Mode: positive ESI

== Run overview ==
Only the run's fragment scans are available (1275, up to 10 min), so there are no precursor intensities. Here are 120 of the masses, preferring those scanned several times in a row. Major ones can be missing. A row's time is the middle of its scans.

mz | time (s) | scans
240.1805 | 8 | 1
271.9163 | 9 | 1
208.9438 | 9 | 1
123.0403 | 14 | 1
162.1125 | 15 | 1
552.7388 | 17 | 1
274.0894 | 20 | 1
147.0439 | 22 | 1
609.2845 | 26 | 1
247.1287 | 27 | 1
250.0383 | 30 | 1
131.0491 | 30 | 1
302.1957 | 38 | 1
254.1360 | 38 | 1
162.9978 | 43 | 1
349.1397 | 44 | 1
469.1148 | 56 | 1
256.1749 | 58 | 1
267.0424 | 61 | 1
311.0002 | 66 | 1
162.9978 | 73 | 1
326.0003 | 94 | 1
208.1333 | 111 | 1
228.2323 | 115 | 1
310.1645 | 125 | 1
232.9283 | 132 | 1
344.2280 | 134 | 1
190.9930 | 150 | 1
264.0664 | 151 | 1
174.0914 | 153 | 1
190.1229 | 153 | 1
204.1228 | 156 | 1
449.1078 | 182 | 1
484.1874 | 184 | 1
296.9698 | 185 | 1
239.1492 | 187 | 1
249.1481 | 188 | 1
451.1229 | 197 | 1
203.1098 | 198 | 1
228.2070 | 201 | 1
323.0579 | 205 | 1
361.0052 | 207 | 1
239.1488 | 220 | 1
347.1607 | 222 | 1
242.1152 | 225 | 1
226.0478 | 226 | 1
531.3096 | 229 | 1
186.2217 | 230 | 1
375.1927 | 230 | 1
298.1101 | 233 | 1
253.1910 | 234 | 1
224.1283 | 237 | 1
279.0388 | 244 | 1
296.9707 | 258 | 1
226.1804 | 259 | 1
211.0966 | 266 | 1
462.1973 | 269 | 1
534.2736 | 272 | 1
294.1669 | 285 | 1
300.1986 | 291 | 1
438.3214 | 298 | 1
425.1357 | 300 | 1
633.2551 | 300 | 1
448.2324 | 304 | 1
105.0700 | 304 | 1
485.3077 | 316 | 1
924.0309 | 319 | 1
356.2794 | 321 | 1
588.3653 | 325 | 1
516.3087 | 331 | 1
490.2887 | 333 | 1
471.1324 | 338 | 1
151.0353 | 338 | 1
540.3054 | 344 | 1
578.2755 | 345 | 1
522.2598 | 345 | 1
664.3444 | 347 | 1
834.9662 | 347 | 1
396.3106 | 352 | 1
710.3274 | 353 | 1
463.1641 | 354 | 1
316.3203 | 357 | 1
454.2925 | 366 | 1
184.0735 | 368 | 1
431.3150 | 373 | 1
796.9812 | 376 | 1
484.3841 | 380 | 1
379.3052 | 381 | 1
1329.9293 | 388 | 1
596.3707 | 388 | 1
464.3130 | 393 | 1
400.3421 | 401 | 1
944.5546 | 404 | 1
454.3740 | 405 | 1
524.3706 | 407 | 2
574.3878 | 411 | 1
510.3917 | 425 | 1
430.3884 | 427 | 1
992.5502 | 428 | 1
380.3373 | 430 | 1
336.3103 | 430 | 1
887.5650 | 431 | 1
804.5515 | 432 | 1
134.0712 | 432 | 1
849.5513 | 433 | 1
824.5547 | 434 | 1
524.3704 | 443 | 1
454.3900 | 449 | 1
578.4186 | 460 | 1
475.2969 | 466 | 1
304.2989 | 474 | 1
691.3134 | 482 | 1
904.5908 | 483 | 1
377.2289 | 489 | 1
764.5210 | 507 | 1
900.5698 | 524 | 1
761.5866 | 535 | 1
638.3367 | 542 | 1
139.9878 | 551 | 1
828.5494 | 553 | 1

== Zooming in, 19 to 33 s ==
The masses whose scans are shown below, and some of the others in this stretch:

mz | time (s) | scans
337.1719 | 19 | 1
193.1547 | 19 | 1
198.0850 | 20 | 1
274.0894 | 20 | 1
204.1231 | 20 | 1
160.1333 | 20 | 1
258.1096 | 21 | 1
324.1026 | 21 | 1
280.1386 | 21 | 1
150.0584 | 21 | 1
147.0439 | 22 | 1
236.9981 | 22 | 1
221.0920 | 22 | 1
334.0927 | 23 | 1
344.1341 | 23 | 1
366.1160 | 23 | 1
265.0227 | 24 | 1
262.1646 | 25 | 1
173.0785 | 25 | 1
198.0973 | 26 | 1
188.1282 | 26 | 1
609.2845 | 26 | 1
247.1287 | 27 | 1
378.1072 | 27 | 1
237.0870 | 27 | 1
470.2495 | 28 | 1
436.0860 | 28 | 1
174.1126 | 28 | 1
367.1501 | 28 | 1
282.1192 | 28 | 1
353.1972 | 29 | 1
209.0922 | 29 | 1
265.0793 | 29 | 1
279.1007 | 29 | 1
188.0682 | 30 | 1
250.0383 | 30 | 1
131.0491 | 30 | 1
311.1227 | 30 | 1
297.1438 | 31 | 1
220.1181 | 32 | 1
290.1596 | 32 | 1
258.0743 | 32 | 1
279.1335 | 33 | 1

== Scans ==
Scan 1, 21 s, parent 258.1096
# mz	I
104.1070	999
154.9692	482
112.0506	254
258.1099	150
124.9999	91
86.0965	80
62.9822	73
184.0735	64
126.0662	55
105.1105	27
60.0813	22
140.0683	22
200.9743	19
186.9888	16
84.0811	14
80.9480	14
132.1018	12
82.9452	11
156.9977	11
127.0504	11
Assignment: Composition C8H21NO6P+; not identified further. Confidence 1.00. Class: Glycerophospholipids.
Assigned peaks: m/z 86.0965 C5H12N+; m/z 104.1070 C5H14NO+; m/z 124.9999 C2H6O4P+; m/z 184.0735 C5H15NO4P+ loss of C3H6O2; m/z 258.1099 C8H21NO6P+ (precursor)

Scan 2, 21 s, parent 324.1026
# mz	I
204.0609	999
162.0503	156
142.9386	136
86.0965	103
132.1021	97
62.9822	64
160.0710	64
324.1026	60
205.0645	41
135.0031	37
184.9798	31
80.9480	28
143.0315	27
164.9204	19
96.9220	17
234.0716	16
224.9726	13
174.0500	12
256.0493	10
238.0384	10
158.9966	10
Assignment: Losses from the precursor: C6H10O5 to 162.0503. Low-mass fragments fit 132.1021 C6H14NO2+, 86.0965 C5H12N+.

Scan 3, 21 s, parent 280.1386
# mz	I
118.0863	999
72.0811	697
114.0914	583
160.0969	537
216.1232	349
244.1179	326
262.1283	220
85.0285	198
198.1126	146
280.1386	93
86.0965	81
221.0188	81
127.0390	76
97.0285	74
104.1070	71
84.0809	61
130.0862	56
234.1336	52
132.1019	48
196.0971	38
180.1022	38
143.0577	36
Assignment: Ion C11H22NO7+, likely [M+H]+ of C11H21NO7; structure open. Confidence 0.98. Class: Carboxylic acids and derivatives.
Assigned peaks: m/z 72.0811 C4H10N+; m/z 84.0809 C5H10N+; m/z 85.0285 C4H5O2+; m/z 86.0965 C5H12N+; m/z 97.0285 C5H5O2+; m/z 104.1070 C5H14NO+; m/z 114.0914 C6H12NO+; m/z 118.0863 C5H12NO2+; m/z 127.0390 C6H7O3+; m/z 130.0862 C6H12NO2+; m/z 132.1019 C6H14NO2+; m/z 160.0969 C7H14NO3+; m/z 198.1126 C10H16NO3+; m/z 216.1232 C10H18NO4+ loss of CH2O2 + H2O; m/z 234.1336 C10H20NO5+ loss of CH2O2; m/z 244.1179 C11H18NO5+ loss of 2 H2O; m/z 262.1283 C11H20NO6+ loss of H2O; m/z 280.1386 C11H22NO7+ (precursor)
Chance of each structure for C11H21NO7 [M+H]+: CC(C)C(NC(C=O)C(O)C(O)C(O)CO)C(=O)O 15%; N-(1-deoxy-fructopyranos-1-yl)-valine betaine, CC(C)C(NCC1(O)OCC(O)C(O)C1O)C(=O)O 10%; CC(C)C(NCC(=O)C(O)C(O)C(O)CO)C(=O)O 7%; N-(1-Deoxy-1-fructosyl)valine, CC(C)C(NCC1(O)OC(CO)C(O)C1O)C(=O)O 5%; CC(C)C(NC1OC(CO)C(O)C(O)C1O)C(=O)O 4%; not listed 59%

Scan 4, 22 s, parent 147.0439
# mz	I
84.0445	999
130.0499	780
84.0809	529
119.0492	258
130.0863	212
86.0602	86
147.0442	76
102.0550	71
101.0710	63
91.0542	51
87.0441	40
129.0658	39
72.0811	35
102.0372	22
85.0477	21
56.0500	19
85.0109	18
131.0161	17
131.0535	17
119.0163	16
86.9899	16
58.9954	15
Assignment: Losses from the precursor: CO to 119.0492. Low-mass fragments fit 91.0542 C7H7+, 86.0602 C4H8NO+, 84.0809 C5H10N+, 84.0445 C4H6NO+. Often a marker: 84.0809 (lysine or pipecolate immonium), 84.0445 (glutamate or glutamine fragment); isomers are possible.

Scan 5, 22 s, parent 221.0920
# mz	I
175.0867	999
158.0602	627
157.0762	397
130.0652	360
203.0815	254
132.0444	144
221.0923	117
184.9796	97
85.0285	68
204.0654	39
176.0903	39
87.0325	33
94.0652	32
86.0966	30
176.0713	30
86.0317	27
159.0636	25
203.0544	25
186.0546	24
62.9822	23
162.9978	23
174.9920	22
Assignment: Ion C11H13N2O3+, likely [M+H]+ of C11H12N2O3; structure open. Confidence 0.94.
Assigned peaks: m/z 85.0285 C4H5O2+; m/z 130.0652 C9H8N+ loss of C2H5NO3; m/z 132.0444 C8H6NO+ loss of C3H7NO2; m/z 157.0762 C10H9N2+ loss of CH2O2 + H2O; m/z 158.0602 C10H8NO+ loss of CH5NO2; m/z 175.0867 C10H11N2O+ loss of CH2O2; m/z 203.0815 C11H11N2O2+ loss of H2O; m/z 221.0923 C11H13N2O3+ (precursor)
Chance of each structure for C11H12N2O3 [M+H]+: Oxindolylalanine, NC(CC1C(=O)Nc2ccccc21)C(=O)O 37%; O=C(O)C1CC2c3ccccc3NOC2N1 4%; 2-(3-amino-2-oxo-3,4-dihydro-1H-quinolin-4-yl)acetic acid, NC1C(=O)Nc2ccccc2C1CC(=O)O 4%; O=C(O)C1CC2(O)c3ccccc3NC2N1 3%; not listed 52%

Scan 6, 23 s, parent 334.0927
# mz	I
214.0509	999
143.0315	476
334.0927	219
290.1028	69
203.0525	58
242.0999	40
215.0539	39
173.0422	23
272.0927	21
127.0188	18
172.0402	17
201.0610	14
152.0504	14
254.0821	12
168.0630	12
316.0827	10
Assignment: Ion C11H21NNaO7S+, likely [M+Na]+ of C11H21NO7S; structure open. Confidence 0.94. Class: Carboxylic acids and derivatives.
Assigned peaks: m/z 143.0315 C4H8NaO4+; m/z 203.0525 C6H12NaO6+; m/z 214.0509 C7H13NNaO3S+; m/z 242.0999 C9H17NNaO5+ loss of C2H4O2S; m/z 290.1028 C10H21NNaO5S+ loss of CO2; m/z 334.0927 C11H21NNaO7S+ (precursor)
Chance of each structure for C11H21NO7S [M+Na]+: CSCCC(NC(C=O)C(O)C(O)C(O)CO)C(=O)O (in silico) 12%; not listed 88%

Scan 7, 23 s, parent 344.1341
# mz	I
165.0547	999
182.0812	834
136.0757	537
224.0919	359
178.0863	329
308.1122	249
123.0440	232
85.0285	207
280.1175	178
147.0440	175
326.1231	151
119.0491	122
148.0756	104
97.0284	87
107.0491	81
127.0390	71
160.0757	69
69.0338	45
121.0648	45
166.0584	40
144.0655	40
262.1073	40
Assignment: Composition C15H22NO8+; not identified further. Confidence 1.00. Class: Carboxylic acids and derivatives.
Assigned peaks: m/z 69.0338 C4H5O+; m/z 85.0285 C4H5O2+; m/z 97.0284 C5H5O2+; m/z 107.0491 C7H7O+; m/z 119.0491 C8H7O+; m/z 121.0648 C8H9O+; m/z 123.0440 C7H7O2+; m/z 127.0390 C6H7O3+; m/z 136.0757 C8H10NO+; m/z 147.0440 C9H7O2+; m/z 148.0756 C9H10NO+; m/z 160.0757 C10H10NO+; m/z 165.0547 C9H9O3+; m/z 178.0863 C10H12NO2+; m/z 182.0812 C9H12NO3+; m/z 224.0919 C11H14NO4+; m/z 280.1175 C14H18NO5+ loss of CH2O2 + H2O; m/z 308.1122 C15H18NO6+ loss of 2 H2O; m/z 326.1231 C15H20NO7+ loss of H2O

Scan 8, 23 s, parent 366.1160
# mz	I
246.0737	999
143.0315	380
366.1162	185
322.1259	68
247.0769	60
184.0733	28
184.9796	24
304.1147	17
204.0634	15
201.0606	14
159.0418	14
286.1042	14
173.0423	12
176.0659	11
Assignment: Ion C15H21NNaO8+, likely [M+Na]+ of C15H21NO8; structure open. Confidence 0.99. Class: Carboxylic acids and derivatives.
Assigned peaks: m/z 143.0315 C4H8NaO4+; m/z 246.0737 C11H13NNaO4+; m/z 322.1259 C14H21NNaO6+ loss of CO2; m/z 366.1162 C15H21NNaO8+ (precursor)
Chance of each structure for C15H21NO8 [M+Na]+: O=CC(NC(Cc1ccc(O)cc1)C(=O)O)C(O)C(O)C(O)CO (in silico) 9%; N-(1-deoxy-fructopyranos-1-yl)-tyrosine betaine, O=C(O)C(Cc1ccc(O)cc1)NCC1(O)OCC(O)C(O)C1O 7%; O=C(O)C(Cc1ccc(O)cc1)N=CC(O)C(O)C(O)C(O)CO (in silico) 3%; not listed 81%

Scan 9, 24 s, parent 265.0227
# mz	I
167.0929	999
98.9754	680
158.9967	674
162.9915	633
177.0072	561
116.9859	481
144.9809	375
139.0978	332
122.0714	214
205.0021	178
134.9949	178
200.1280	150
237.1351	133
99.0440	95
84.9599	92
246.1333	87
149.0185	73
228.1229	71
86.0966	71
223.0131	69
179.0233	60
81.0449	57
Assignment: Losses from the precursor: C2H4O2 to 205.0021. Low-mass fragments fit 99.0440 C5H7O2+, 81.0449 C4H5N2+.

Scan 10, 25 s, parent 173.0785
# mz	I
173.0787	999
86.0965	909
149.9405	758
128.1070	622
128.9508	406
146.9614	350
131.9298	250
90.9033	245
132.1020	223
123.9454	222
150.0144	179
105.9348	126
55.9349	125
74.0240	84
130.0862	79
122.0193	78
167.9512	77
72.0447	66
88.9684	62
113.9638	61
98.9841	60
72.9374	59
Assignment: Likely inorganic or metal-containing ion. Confidence 0.80.

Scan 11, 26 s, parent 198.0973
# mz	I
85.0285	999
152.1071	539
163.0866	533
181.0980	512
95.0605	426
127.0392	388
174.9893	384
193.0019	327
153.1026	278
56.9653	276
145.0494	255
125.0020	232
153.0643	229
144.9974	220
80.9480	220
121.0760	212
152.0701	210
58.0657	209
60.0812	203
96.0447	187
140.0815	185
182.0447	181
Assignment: Ion formula probably C6H16NO6+. Some main peaks are unassigned, so the spectrum may be mixed.

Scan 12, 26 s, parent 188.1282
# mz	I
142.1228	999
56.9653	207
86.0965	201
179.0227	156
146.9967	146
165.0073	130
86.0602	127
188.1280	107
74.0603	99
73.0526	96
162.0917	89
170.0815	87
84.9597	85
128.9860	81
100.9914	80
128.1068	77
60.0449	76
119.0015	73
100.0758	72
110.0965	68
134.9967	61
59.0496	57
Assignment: Composition C9H18NO3+; not identified further. Confidence 0.99. Class: Carboxylic acids and derivatives.
Assigned peaks: m/z 59.0496 C3H7O+; m/z 60.0449 C2H6NO+; m/z 74.0603 C3H8NO+; m/z 86.0602 C4H8NO+; m/z 86.0965 C5H12N+; m/z 100.0758 C5H10NO+ loss of C4H8O2; m/z 110.0965 C7H12N+ loss of C2H6O3; m/z 128.1068 C7H14NO+ loss of C2H4O2; m/z 142.1228 C8H16NO+ loss of CH2O2; m/z 188.1280 C9H18NO3+ (precursor)
Chance of each structure for C9H17NO3 [M+H]+: 4-methyl-2-(2-oxopropylamino)pentanoic acid, CC(=O)CNC(CC(C)C)C(=O)O 15%; not listed 85%

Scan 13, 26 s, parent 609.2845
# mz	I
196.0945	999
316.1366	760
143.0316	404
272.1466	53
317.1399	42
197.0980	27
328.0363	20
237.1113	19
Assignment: Ion formula probably C24H46N2NaO14+. Confidence 0.73. Class: Carboxylic acids and derivatives.
Assigned peaks: m/z 143.0316 C4H8NaO4+; m/z 196.0945 C8H15NNaO3+; m/z 272.1466 C11H23NNaO5+; m/z 316.1366 C12H23NNaO7+

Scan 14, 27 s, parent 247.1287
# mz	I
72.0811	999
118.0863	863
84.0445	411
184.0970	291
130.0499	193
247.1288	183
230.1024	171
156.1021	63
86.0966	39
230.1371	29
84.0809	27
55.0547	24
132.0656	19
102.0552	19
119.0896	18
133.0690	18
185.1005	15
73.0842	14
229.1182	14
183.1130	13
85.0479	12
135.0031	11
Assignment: Likely gamma-glutamylvaline, CC(C)C(NC(=O)CCC(N)C(=O)O)C(=O)O (C10H18N2O5, [M+H]+). Confidence 0.71. Class: Carboxylic acids and derivatives.
Assigned peaks: m/z 72.0811 C4H10N+ valine immonium; m/z 84.0445 C4H6NO+; m/z 118.0863 C5H12NO2+ from *NC(C(=O)O)C(C)C; m/z 130.0499 C5H8NO3+ from *C(=O)CCC(N)C(=O)O; m/z 156.1021 C8H14NO2+ loss of C2H5NO3; m/z 184.0970 C9H14NO3+ loss of CH5NO2; m/z 230.1024 C10H16NO5+ loss of NH3; m/z 247.1288 C10H19N2O5+ (precursor)
Chance of each structure for C10H18N2O5 [M+H]+: gamma-glutamylvaline, CC(C)C(NC(=O)CCC(N)C(=O)O)C(=O)O 71%; 2-amino-5-[[(1S)-1-carboxybutyl]amino]-5-oxopentanoic acid, CCCC(NC(=O)CCC(N)C(=O)O)C(=O)O 4%; not listed 25%

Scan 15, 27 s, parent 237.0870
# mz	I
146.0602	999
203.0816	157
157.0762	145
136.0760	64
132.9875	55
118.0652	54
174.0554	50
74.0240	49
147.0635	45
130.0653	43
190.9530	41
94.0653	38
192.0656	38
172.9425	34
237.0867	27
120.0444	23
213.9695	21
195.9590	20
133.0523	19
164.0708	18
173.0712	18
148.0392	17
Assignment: Ion C11H13N2O4+, likely [M+H]+ of C11H12N2O4; structure open. Confidence 0.95.
Assigned peaks: m/z 74.0240 C2H4NO2+; m/z 118.0652 C8H8N+; m/z 130.0653 C9H8N+; m/z 136.0760 C8H10NO+; m/z 146.0602 C9H8NO+ loss of C2H5NO3; m/z 157.0762 C10H9N2+ loss of CH4O4; m/z 174.0554 C10H8NO2+ loss of CH5NO2; m/z 237.0867 C11H13N2O4+ (precursor)
Chance of each structure for C11H12N2O4 [M+H]+: O=C(O)C1CC2(OO)c3ccccc3NC2N1 22%; NC(CC12OOC1Nc1ccccc12)C(=O)O 11%; Formylkynurenine, NC(CC(=O)c1ccccc1NC=O)C(=O)O 8%; O=C(O)C1CC2c3ccccc3N(O)C2(O)N1 7%; 2-amino-3-[(3S)-3-hydroperoxyindol-3-yl]propanoic acid, NC(CC1(OO)C=Nc2ccccc21)C(=O)O 6%; not listed 46%

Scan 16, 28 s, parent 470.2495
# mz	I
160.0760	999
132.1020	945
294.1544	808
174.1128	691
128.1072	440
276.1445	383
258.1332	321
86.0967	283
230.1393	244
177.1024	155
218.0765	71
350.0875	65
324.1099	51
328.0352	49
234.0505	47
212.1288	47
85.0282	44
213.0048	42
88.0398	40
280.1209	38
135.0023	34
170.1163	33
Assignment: Low-mass fragments fit 174.1128 C8H16NO3+, 132.1020 C6H14NO2+, 128.1072 C7H14NO+, 86.0967 C5H12N+. Often a marker: 86.0967 (leucine or isoleucine immonium); isomers are possible. Tentative formulas, best first: C22H36N3O8+, score 0.41.

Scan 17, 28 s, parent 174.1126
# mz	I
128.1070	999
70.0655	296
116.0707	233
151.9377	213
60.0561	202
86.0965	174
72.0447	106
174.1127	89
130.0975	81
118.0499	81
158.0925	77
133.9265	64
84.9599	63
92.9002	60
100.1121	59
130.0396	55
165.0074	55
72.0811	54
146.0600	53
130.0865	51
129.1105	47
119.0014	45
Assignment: Tentatively CC(=O)CC(C)NC(C)C(=O)O (C8H15NO3, [M+H]+). Confidence 0.56. Class: Carboxylic acids and derivatives.
Assigned peaks: m/z 70.0655 C4H8N+; m/z 72.0447 C3H6NO+; m/z 72.0811 C4H10N+; m/z 86.0965 C5H12N+ loss of C3H4O3; m/z 100.1121 C6H14N+ loss of C2H2O3; m/z 116.0707 C5H10NO2+ loss of C3H6O; m/z 118.0499 C4H8NO3+ loss of C4H8; m/z 128.1070 C7H14NO+ loss of CH2O2; m/z 130.0865 C6H12NO2+ loss of C2H4O; m/z 174.1127 C8H16NO3+ (precursor)
Chance of each structure for C8H15NO3 [M+H]+: CC(=O)CC(C)NC(C)C(=O)O 56%; N-acetyl-l-leucine, CC(=O)NC(CC(C)C)C(=O)O 7%; not listed 37%

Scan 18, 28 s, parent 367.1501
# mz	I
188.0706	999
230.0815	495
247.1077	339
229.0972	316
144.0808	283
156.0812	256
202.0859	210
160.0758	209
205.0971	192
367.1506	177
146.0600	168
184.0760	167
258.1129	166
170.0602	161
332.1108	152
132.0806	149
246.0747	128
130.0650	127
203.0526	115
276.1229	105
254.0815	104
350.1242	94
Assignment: [M+H]+ of C17H22N2O7; probably 1-beta-D-Glucopyranosyl-L-tryptophan, NC(Cc1cn(C2OC(CO)C(O)C(O)C2O)c2ccccc12)C(=O)O or a near isomer. Confidence 0.74.
Assigned peaks: m/z 130.0650 C9H8N+; m/z 132.0806 C9H10N+; m/z 144.0808 C10H10N+; m/z 146.0600 C9H8NO+; m/z 156.0812 C11H10N+; m/z 160.0758 C10H10NO+; m/z 170.0602 C11H8NO+; m/z 184.0760 C12H10NO+; m/z 188.0706 C11H10NO2+; m/z 202.0859 C12H12NO2+; m/z 205.0971 C11H13N2O2+; m/z 229.0972 C13H13N2O2+; m/z 230.0815 C13H12NO3+; m/z 246.0747 C10H14O7+•; m/z 247.1077 C13H15N2O3+; m/z 254.0815 C15H12NO3+; m/z 258.1129 C15H16NO3+; m/z 276.1229 C15H18NO4+ loss of C2H5NO3; m/z 350.1242 C17H20NO7+ loss of NH3; m/z 367.1506 C17H23N2O7+ (precursor)

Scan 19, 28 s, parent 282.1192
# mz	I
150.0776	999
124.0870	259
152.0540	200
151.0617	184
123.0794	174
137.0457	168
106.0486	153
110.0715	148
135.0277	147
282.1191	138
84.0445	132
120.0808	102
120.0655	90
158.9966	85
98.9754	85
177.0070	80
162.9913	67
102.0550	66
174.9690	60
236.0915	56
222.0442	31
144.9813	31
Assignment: Composition C11H16N5O4+; not identified further. Confidence 1.00. Class: Purine nucleosides.
Assigned peaks: m/z 84.0445 C4H6NO+; m/z 102.0550 C4H8NO2+; m/z 110.0715 C5H8N3+; m/z 120.0655 C4H10NO3+; m/z 120.0808 C8H10N+; m/z 123.0794 C6H9N3+•; m/z 124.0870 C6H10N3+; m/z 137.0457 C5H5N4O+; m/z 150.0776 C6H8N5+; m/z 151.0617 C6H7N4O+; m/z 282.1191 C11H16N5O4+ (precursor)

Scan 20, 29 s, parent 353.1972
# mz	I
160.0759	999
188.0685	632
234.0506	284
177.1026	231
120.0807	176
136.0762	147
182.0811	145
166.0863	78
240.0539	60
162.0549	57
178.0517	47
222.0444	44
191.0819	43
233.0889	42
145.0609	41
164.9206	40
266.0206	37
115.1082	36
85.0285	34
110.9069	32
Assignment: Low-mass fragments fit 136.0762 C8H10NO+, 120.0807 C8H10N+. Often a marker: 120.0807 (phenylalanine immonium); isomers are possible. Tentative formulas, best first: C20H25N4O2+, score 0.49.

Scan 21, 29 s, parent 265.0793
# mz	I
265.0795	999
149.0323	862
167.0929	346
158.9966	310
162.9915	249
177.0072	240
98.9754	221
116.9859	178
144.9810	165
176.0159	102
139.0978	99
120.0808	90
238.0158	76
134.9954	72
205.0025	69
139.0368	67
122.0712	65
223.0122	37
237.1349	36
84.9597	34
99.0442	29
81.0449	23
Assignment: Likely Thymidine, Cc1cn(C2CC(O)C(CO)O2)c(=O)[nH]c1=O (C10H14N2O5, [M+Na]+).

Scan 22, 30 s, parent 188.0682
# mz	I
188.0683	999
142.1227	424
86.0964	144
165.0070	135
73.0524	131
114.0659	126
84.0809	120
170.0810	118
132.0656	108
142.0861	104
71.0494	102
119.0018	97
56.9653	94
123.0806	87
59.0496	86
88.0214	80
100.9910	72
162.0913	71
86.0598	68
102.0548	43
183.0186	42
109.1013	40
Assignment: Low-mass fragments fit 132.0656 C5H10NO3+, 123.0806 C8H11O+, 114.0659 C4H8N3O+, 102.0548 C4H8NO2+, 86.0598 C4H8NO+, 84.0809 C5H10N+, 71.0494 C4H7O+, 59.0496 C3H7O+. Often a marker: 84.0809 (lysine or pipecolate immonium); isomers are possible.

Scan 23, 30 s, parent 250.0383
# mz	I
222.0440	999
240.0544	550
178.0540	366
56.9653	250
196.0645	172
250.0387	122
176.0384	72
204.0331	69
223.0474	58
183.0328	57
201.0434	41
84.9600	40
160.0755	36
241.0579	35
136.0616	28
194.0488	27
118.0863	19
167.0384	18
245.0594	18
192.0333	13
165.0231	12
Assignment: Likely calcium adduct ion: CaC10H12NO4+. Confidence 0.94.

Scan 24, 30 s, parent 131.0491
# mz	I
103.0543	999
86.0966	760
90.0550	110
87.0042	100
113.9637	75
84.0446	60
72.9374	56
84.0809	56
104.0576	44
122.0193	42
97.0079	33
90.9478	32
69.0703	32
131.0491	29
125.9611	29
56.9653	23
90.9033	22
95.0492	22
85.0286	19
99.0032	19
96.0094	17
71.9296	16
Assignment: Losses from the precursor: CO to 103.0543. Low-mass fragments fit 103.0543 C8H7+, 84.0809 C5H10N+.

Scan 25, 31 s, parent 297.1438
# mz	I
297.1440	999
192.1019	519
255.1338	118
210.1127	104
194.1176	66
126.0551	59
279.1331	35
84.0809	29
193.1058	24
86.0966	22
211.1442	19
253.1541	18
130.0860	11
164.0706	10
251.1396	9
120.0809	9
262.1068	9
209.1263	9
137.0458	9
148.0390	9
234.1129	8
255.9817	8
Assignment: Ion C14H21N2O5+, likely [M+H]+ of C14H20N2O5; structure open. Confidence 0.86. Class: Carboxylic acids and derivatives.
Assigned peaks: m/z 84.0809 C5H10N+; m/z 86.0966 C5H12N+; m/z 126.0551 C6H8NO2+; m/z 192.1019 C11H14NO2+; m/z 194.1176 C11H16NO2+; m/z 210.1127 C11H16NO3+ loss of C3H5NO2; m/z 255.1338 C12H19N2O4+ loss of C2H2O; m/z 279.1331 C14H19N2O4+ loss of H2O; m/z 297.1440 C14H21N2O5+ (precursor)
Chance of each structure for C14H20N2O5 [M+H]+: CC(=O)NC(CCCCn1cc(O)c(=O)cc1C)C(=O)O (in silico) 10%; CC(=O)NC(CCCCn1ccc(=O)c(O)c1C)C(=O)O (in silico) 5%; CC(=O)NC(CCCCNCC(=O)c1ccco1)C(=O)O (in silico) 3%; not listed 82%

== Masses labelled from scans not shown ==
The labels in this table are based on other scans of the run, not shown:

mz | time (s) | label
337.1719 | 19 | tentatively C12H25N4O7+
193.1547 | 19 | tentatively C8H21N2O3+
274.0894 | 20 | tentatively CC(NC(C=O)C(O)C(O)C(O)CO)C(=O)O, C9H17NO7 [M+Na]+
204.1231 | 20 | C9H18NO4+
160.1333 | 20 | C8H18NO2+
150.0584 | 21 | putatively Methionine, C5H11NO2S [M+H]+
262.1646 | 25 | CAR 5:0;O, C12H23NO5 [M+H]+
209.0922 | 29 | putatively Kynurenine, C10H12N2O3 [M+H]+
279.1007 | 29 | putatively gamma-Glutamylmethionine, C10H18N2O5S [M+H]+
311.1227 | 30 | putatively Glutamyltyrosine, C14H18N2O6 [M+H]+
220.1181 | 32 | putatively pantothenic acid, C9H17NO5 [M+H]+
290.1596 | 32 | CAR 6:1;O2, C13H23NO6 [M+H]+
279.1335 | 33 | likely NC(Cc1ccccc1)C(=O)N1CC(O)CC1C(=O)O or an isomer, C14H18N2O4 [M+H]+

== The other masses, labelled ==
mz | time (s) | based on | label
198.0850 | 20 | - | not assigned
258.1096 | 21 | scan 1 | C8H21NO6P+
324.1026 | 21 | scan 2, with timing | probably [M+2Na-H]+ of the molecule that gives 280.1386 (C11H21NO7)
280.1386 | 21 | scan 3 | probably C11H21NO7 [M+H]+
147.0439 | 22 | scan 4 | not assigned
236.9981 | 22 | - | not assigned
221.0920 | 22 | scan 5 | probably C11H12N2O3 [M+H]+
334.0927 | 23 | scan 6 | probably C11H21NO7S [M+Na]+
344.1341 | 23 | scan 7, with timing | probably [M+H]+ of the molecule that gives 366.1160 (C15H21NO8)
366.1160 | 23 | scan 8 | probably C15H21NO8 [M+Na]+
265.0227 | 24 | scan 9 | not assigned
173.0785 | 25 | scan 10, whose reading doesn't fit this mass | not assigned
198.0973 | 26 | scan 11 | tentatively C6H16NO6+ (the spectrum may be mixed)
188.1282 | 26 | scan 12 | C9H18NO3+
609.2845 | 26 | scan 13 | tentatively C24H46N2NaO14+
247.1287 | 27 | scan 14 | likely gamma-glutamylvaline, C10H18N2O5 [M+H]+
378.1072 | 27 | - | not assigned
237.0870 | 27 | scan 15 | probably C11H12N2O4 [M+H]+
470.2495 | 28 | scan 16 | not assigned
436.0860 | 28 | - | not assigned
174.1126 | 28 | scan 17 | tentatively CC(=O)CC(C)NC(C)C(=O)O, C8H15NO3 [M+H]+
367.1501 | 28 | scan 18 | likely 1-beta-D-Glucopyranosyl-L-tryptophan or an isomer, C17H22N2O7 [M+H]+
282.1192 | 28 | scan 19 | C11H16N5O4+
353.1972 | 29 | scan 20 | not assigned
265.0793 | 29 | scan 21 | likely Thymidine, C10H14N2O5 [M+Na]+
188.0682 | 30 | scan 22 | not assigned
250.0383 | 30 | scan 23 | probably a calcium adduct ion
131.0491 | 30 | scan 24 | not assigned
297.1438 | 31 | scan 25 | probably C14H20N2O5 [M+H]+
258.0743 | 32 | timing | probably [M+K]+ of the molecule that gives 220.1181 (putatively pantothenic acid)

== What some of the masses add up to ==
- At 21 s, 2 masses probably come from one molecule, C11H21NO7: 280.1386 [M+H]+ and 324.1026 [M+2Na-H]+.
- At 23 s, 2 masses probably come from one molecule, C15H21NO8: 366.1160 [M+Na]+ and 344.1341 [M+H]+.
- At 32 s, 2 masses probably come from one molecule, putatively pantothenic acid (C9H17NO5): 220.1181 [M+H]+ and 258.0743 [M+K]+.